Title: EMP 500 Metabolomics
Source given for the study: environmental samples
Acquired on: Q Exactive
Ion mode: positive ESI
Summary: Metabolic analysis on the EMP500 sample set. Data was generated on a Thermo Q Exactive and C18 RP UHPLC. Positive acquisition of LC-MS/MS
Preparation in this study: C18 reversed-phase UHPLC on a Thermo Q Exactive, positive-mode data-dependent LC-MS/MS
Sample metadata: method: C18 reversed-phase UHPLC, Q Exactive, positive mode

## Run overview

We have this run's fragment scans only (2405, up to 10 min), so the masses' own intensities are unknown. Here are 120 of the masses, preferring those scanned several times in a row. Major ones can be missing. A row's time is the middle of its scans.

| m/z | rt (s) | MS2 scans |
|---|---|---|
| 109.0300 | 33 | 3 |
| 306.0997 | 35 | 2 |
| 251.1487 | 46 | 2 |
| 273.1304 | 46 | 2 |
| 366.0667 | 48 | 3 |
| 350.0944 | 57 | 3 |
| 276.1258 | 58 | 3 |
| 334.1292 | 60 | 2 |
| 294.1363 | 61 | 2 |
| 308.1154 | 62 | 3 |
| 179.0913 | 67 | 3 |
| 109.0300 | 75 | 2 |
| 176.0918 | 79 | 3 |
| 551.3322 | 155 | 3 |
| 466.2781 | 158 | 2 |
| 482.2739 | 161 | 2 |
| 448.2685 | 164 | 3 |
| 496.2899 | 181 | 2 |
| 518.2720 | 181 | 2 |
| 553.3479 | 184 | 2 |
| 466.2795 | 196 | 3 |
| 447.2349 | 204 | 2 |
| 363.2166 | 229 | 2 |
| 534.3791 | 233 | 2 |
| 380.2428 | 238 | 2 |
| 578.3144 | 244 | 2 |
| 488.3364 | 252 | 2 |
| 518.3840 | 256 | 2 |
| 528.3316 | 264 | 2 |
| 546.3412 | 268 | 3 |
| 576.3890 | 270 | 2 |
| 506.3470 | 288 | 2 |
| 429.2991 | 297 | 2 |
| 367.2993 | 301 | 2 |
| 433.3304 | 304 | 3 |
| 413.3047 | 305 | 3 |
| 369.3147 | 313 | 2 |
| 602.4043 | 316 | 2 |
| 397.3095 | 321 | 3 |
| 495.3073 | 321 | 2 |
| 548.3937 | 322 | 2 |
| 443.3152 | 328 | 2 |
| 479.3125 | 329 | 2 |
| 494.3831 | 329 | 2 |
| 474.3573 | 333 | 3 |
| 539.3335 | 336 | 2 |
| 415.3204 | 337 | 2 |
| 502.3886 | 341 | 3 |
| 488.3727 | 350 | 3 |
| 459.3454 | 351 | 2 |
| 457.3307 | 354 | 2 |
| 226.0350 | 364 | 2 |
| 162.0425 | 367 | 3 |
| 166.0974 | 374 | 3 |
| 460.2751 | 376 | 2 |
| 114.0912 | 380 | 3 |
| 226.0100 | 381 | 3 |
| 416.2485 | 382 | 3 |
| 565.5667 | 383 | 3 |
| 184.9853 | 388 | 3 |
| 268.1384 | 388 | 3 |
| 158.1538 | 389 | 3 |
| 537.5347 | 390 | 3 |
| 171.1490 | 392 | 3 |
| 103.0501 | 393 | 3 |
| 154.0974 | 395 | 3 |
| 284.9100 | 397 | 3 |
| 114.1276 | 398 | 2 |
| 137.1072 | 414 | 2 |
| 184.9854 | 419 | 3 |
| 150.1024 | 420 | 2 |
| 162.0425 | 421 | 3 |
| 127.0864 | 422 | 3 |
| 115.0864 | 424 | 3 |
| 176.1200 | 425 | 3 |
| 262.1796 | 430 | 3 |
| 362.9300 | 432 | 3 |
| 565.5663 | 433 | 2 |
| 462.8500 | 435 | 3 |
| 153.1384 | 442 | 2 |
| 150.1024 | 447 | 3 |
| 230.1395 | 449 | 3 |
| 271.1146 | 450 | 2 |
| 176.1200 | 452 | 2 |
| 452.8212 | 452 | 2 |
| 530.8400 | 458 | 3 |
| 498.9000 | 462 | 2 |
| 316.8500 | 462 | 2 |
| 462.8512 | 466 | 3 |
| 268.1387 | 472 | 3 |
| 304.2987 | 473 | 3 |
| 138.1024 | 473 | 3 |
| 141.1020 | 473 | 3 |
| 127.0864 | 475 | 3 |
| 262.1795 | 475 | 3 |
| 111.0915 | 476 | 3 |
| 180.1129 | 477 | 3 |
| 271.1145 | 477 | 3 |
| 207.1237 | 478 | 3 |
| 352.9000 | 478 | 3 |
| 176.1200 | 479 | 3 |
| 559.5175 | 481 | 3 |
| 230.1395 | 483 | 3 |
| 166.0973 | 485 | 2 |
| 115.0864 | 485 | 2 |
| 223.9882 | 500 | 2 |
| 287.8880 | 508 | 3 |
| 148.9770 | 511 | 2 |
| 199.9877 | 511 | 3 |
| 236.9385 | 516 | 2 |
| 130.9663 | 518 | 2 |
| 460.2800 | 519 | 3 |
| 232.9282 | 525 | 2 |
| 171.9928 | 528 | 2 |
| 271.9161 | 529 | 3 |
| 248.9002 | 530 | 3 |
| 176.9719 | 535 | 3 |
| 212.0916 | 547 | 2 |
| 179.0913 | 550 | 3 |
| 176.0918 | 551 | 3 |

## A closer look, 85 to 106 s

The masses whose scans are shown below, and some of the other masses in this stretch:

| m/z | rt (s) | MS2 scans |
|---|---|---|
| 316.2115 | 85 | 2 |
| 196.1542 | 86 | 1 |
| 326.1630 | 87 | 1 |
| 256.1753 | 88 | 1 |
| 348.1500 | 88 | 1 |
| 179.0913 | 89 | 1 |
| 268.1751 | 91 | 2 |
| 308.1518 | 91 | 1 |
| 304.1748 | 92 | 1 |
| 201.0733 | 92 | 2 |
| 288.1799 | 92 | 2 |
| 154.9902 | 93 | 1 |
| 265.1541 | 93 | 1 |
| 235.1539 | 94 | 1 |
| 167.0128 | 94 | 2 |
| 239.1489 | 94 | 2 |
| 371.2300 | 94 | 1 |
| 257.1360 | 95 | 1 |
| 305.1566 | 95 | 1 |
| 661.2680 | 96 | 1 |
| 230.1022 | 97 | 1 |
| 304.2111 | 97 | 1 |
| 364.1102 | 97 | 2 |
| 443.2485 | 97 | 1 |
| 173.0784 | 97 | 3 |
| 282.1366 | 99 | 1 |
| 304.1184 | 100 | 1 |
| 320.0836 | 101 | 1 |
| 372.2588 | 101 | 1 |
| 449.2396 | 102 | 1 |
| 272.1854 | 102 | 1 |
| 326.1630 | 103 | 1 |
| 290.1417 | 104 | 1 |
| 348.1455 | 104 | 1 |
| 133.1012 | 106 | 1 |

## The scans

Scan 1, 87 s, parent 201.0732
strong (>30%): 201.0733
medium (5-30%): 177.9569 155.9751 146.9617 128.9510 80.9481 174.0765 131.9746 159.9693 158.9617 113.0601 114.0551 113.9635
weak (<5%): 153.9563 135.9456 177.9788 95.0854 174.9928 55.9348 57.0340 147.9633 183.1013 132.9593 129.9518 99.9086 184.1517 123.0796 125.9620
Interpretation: Likely inorganic or metal-containing ion.

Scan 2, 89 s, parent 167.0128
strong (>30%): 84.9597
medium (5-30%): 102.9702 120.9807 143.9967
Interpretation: Likely inorganic or metal-containing ion.

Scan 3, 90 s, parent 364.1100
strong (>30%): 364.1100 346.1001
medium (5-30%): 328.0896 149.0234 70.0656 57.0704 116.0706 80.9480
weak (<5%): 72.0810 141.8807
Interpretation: Mass differences fit H2O to 346.1001, 2 H2O to 328.0896. Tentative formulas, best first: C21H19NO3P+ 0.55; C22H19ClNO2+ 0.25; C17H16F2N3O4+ 0.19. If right, neutral C21H18NO3P, [M+H]+. Under C21H19NO3P+: assigned product ions: 72.0810 C4H10N+, 70.0656 C4H8N+, 57.0704 C4H9+. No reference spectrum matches.

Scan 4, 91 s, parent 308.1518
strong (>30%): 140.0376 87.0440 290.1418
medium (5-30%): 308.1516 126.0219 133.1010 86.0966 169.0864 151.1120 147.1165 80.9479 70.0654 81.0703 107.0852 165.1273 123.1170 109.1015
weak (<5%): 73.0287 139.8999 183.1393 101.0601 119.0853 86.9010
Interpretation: Best ion formula, uncertain: C13H26NO5S+.
Assigned peaks: 308.1516 C13H26NO5S+ (precursor); 290.1418 C13H24NO4S+ (loss of H2O); 169.0864 C9H13O3+; 165.1273 C11H17O+; 151.1120 C10H15O+; 147.1165 C11H15+; 140.0376 C3H10NO3S+ (loss of C10H16O2); 133.1010 C10H13+; 126.0219 C2H8NO3S+ (loss of C11H18O2); 123.1170 C9H15+ (loss of C4H11NO5S); 109.1015 C8H13+ (loss of C5H13NO5S); 107.0852 C8H11+; 101.0601 C5H9O2+; 87.0440 C4H7O2+; 86.0966 C5H12N+; 81.0703 C6H9+; 73.0287 C3H5O2+; 70.0654 C4H8N+

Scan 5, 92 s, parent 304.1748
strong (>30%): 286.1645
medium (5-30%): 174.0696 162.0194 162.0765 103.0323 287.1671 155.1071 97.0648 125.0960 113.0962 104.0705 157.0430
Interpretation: Best ion formula, uncertain: C14H26NO6+.
Assigned peaks: 286.1645 C14H24NO5+ (loss of H2O); 162.0765 C6H12NO4+ (loss of C8H14O2); 155.1071 C9H15O2+ (loss of C5H11NO4); 125.0960 C8H13O+ (loss of C6H13NO5); 113.0962 C7H13O+ (loss of C7H13NO5); 104.0705 C4H10NO2+; 97.0648 C6H9O+

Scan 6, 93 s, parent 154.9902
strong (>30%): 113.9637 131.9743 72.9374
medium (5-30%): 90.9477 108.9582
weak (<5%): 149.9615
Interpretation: Likely inorganic or metal-containing ion.

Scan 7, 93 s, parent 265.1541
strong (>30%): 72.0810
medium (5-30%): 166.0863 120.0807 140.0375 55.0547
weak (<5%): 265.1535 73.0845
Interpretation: [M+H]+ of C14H20N2O3; probably Valylphenylalanine, CC(C)C(N)C(=O)NC(Cc1ccccc1)C(=O)O or a near isomer. Class: Carboxylic acids and derivatives.
Assigned peaks: 265.1535 C14H21N2O3+ (precursor); 166.0863 C9H12NO2+ (loss of C5H9NO); 120.0807 C8H10N+ (loss of C6H11NO3); 72.0810 C4H10N+ (loss of C10H11NO3); 55.0547 C4H7+

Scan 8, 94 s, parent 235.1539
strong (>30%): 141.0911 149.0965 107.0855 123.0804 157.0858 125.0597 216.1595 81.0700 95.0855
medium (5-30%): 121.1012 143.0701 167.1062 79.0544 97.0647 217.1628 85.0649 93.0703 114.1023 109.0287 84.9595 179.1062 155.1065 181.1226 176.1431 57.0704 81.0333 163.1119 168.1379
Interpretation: Ion C11H23O5+, likely [M+H]+ of C11H22O5; structure open.
Assigned peaks: 181.1226 C11H17O2+ (loss of 3 H2O); 167.1062 C10H15O2+; 163.1119 C11H15O+; 157.0858 C8H13O3+; 155.1065 C9H15O2+; 149.0965 C10H13O+; 141.0911 C8H13O2+; 125.0597 C7H9O2+; 123.0804 C8H11O+; 121.1012 C9H13+; 109.0287 C6H5O2+; 107.0855 C8H11+; 97.0647 C6H9O+; 95.0855 C7H11+; 93.0703 C7H9+; 85.0649 C5H9O+ (loss of C6H14O4); 81.0700 C6H9+; 81.0333 C5H5O+; 79.0544 C6H7+; 57.0704 C4H9+ (loss of C7H14O5)
Ranked candidates for C11H22O5 [M+H]+: Methyl 3,7,9-trihydroxydecanoate, COC(=O)CC(O)CCCC(O)CC(C)O (0.10); not listed (0.90)

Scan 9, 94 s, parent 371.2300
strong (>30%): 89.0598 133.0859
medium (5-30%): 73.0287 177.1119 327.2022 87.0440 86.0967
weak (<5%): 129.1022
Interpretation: [M+H]+ of C16H34O9; probably Octaethylene glycol, OCCOCCOCCOCCOCCOCCOCCOCCO or a near isomer.
Assigned peaks: 327.2022 C14H31O8+ (loss of C2H4O); 177.1119 C8H17O4+ (loss of C8H18O5); 133.0859 C6H13O3+; 89.0598 C4H9O2+; 87.0440 C4H7O2+; 73.0287 C3H5O2+
Ranked candidates for C16H34O9 [M+H]+: Octaethylene glycol, OCCOCCOCCOCCOCCOCCOCCOCCO (0.46); not listed (0.54)

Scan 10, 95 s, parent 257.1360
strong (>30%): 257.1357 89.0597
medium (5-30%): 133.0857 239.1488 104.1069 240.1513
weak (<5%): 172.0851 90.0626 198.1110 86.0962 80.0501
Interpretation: Elutes with scan 8, and together they fit one molecule, C11H22O5, as [M+H]+ there and [M+Na]+ here. The ion is then C11H22NaO5+.
Assigned peaks: 257.1357 C11H22NaO5+ (precursor); 133.0857 C6H13O3+ (loss of C5H9NaO2); 89.0597 C4H9O2+ (loss of C7H13NaO3)

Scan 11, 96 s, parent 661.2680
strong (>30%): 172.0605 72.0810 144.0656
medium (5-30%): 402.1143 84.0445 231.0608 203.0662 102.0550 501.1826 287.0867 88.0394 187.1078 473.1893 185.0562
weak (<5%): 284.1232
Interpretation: Small ions: 144.0656 C6H10NO3+, 102.0550 C4H8NO2+, 88.0394 C3H6NO2+, 84.0445 C4H6NO+, 72.0810 C4H10N+. Possible markers: 84.0445 (glutamate or glutamine fragment). No formula scored well. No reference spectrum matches.

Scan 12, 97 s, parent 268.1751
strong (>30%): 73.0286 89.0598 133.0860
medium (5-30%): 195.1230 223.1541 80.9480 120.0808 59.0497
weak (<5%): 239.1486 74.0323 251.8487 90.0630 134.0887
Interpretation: Ion C11H26NO6+, likely [M+NH4]+ of C11H22O6; structure open.
Assigned peaks: 239.1486 C10H23O6+ (loss of CH3N); 223.1541 C10H23O5+ (loss of CH3NO); 195.1230 C8H19O5+ (loss of C3H7NO); 133.0860 C6H13O3+ (loss of C5H13NO3); 89.0598 C4H9O2+ (loss of C7H17NO4); 73.0286 C3H5O2+; 59.0497 C3H7O+
Ranked candidates for C11H22O6 [M+NH4]+: CCOCCOCCOCCOCCOC=O (in silico) (0.10); 3-[2-[2-[2-(2-hydroxyethoxy)ethoxy]ethoxy]ethoxy]propanal, O=CCCOCCOCCOCCOCCO (0.09); 2-[2-[2-[2-(oxiran-2-ylmethoxy)ethoxy]ethoxy]ethoxy]ethanol, OCCOCCOCCOCCOCC1CO1 (0.04); not listed (0.77)

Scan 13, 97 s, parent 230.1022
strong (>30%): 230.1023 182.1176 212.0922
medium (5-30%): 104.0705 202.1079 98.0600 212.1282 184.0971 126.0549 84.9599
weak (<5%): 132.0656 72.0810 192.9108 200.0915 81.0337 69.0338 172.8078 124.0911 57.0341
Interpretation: Best ion formula, uncertain: C10H16NO5+.
Assigned peaks: 230.1023 C10H16NO5+ (precursor); 212.0922 C10H14NO4+ (loss of H2O); 202.1079 C9H16NO4+ (loss of CO); 200.0915 C9H14NO4+ (loss of CH2O); 184.0971 C9H14NO3+ (loss of CH2O2); 132.0656 C5H10NO3+ (loss of C5H6O2); 126.0549 C6H8NO2+ (loss of C4H8O3); 104.0705 C4H10NO2+ (loss of C6H6O3); 98.0600 C5H8NO+ (loss of C5H8O4); 81.0337 C5H5O+ (loss of C5H11NO4); 72.0810 C4H10N+ (loss of C6H6O5); 69.0338 C4H5O+ (loss of C6H11NO4); 57.0341 C3H5O+ (loss of C7H11NO4)

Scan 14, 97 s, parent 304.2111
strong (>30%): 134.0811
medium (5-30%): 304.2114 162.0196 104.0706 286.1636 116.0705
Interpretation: Composition C15H30NO5+; not identified further. Another ion of the same compound would help confirm this.
Assigned peaks: 304.2114 C15H30NO5+ (precursor); 134.0811 C5H12NO3+ (loss of C10H18O2); 116.0705 C5H10NO2+ (loss of C10H20O3); 104.0706 C4H10NO2+

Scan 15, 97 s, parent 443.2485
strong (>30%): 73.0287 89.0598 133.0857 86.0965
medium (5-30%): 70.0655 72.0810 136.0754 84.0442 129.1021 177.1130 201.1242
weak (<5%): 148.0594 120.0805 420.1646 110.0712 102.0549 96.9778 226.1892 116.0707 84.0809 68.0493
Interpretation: Best ion formula, uncertain: C20H35N4O7+. Another ion of the same compound would help confirm this.
Assigned peaks: 201.1242 C9H17N2O3+; 136.0754 C8H10NO+; 133.0857 C6H13O3+; 129.1021 C6H13N2O+; 120.0805 C8H10N+; 110.0712 C5H8N3+; 89.0598 C4H9O2+; 86.0965 C5H12N+; 84.0442 C4H6NO+; 73.0287 C3H5O2+; 72.0810 C4H10N+; 70.0655 C4H8N+

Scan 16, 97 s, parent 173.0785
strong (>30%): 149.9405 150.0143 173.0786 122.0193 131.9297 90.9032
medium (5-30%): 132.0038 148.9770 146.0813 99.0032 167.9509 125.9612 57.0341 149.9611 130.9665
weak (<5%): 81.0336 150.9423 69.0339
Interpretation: Best ion formula, uncertain: C6H14NaO4+. A better scan would help confirm this. Some main peaks are unassigned, so the spectrum may be mixed.

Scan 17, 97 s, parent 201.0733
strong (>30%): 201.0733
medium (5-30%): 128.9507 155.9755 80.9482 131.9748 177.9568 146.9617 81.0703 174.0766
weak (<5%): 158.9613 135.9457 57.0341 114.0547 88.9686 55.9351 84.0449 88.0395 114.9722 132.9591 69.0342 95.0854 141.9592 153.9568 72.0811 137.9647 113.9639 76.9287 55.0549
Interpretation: Likely inorganic or metal-containing ion.

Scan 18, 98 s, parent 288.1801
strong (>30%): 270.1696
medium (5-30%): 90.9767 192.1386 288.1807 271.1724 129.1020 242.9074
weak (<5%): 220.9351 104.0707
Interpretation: Composition C14H26NO5+; not identified further.
Assigned peaks: 288.1807 C14H26NO5+ (precursor); 270.1696 C14H24NO4+ (loss of H2O); 192.1386 C12H18NO+

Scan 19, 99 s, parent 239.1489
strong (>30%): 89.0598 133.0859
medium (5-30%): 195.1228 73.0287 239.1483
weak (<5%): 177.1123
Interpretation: Composition C10H23O6+; not identified further. Class: Organooxygen compounds. Possibly formed in the source.
Assigned peaks: 239.1483 C10H23O6+ (precursor); 195.1228 C8H19O5+ (loss of C2H4O); 177.1123 C8H17O4+ (loss of C2H6O2); 133.0859 C6H13O3+ (loss of C4H10O3); 89.0598 C4H9O2+ (loss of C6H14O4); 73.0287 C3H5O2+

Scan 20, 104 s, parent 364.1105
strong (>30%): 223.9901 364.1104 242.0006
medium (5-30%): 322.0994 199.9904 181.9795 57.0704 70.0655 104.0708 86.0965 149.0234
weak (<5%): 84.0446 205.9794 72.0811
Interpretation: Mass differences fit C2H2O to 322.0994. Small ions: 104.0708 C4H10NO2+, 86.0965 C5H12N+, 70.0655 C4H8N+, 57.0704 C4H9+. Tentative formulas, best first: C22H19ClNO2+ 0.10. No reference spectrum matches.

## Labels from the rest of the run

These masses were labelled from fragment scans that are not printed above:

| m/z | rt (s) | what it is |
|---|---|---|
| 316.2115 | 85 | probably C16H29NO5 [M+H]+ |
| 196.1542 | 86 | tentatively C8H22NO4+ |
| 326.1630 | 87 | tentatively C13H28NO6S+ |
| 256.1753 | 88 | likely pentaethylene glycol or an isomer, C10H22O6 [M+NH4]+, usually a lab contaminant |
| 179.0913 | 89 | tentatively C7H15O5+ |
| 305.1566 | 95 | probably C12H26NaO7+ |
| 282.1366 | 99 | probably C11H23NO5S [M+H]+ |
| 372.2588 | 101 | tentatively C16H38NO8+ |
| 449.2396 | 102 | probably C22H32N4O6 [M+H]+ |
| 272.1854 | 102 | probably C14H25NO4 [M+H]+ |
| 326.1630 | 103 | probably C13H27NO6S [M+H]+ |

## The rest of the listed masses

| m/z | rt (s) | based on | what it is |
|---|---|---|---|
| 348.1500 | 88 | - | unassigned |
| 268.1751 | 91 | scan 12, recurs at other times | probably C11H22O6 [M+NH4]+ (perhaps background, or a peak's tail) |
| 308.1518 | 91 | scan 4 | tentatively C13H26NO5S+ |
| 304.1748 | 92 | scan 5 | tentatively C14H26NO6+ |
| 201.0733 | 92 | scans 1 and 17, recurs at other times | probably an inorganic or metal-containing ion (perhaps background, or a peak's tail) |
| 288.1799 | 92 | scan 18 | C14H26NO5+ |
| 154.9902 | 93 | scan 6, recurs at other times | probably an inorganic or metal-containing ion (perhaps background, or a peak's tail) |
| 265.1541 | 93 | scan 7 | likely Valylphenylalanine or an isomer, C14H20N2O3 [M+H]+ |
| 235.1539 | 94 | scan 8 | probably C11H22O5 [M+H]+ |
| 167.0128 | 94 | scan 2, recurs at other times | probably an inorganic or metal-containing ion (perhaps background, or a peak's tail) |
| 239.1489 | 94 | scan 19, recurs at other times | C10H23O6+ (perhaps background, or a peak's tail) |
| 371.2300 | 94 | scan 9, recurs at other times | likely Octaethylene glycol or an isomer, C16H34O9 [M+H]+, usually a lab contaminant (perhaps background, or a peak's tail) |
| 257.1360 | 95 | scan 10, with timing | probably [M+Na]+ of the molecule that gives 235.1539 (C11H22O5) |
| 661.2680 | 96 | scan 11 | unassigned |
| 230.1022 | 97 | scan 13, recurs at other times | tentatively C10H16NO5+ (perhaps background, or a peak's tail) |
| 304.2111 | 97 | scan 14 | probably C15H30NO5+ |
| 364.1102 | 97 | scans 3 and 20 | unassigned |
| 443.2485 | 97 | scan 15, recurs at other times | tentatively C20H35N4O7+ (perhaps background, or a peak's tail) |
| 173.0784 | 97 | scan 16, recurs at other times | tentatively C6H14NaO4+ (the spectrum may be mixed) (perhaps background, or a peak's tail) |
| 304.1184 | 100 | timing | probably [M+Na]+ of the molecule that gives 282.1366 (C11H23NO5S) |
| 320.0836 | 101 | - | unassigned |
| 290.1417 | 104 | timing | probably [M+H-2H2O]+ of the molecule that gives 326.1630 (C13H27NO6S) |
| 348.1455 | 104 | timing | probably [M+Na]+ of the molecule that gives 326.1630 (C13H27NO6S) |
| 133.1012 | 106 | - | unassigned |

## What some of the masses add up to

- At 94 s, 2 masses probably come from one molecule, C11H22O5: 235.1539 [M+H]+ and 257.1360 [M+Na]+.
- At 99 s, 2 masses probably come from one molecule, C11H23NO5S: 282.1366 [M+H]+ and 304.1184 [M+Na]+.
- At 103 s, 3 masses probably come from one molecule, C13H27NO6S: 326.1630 [M+H]+, 348.1455 [M+Na]+ and 290.1417 [M+H-2H2O]+.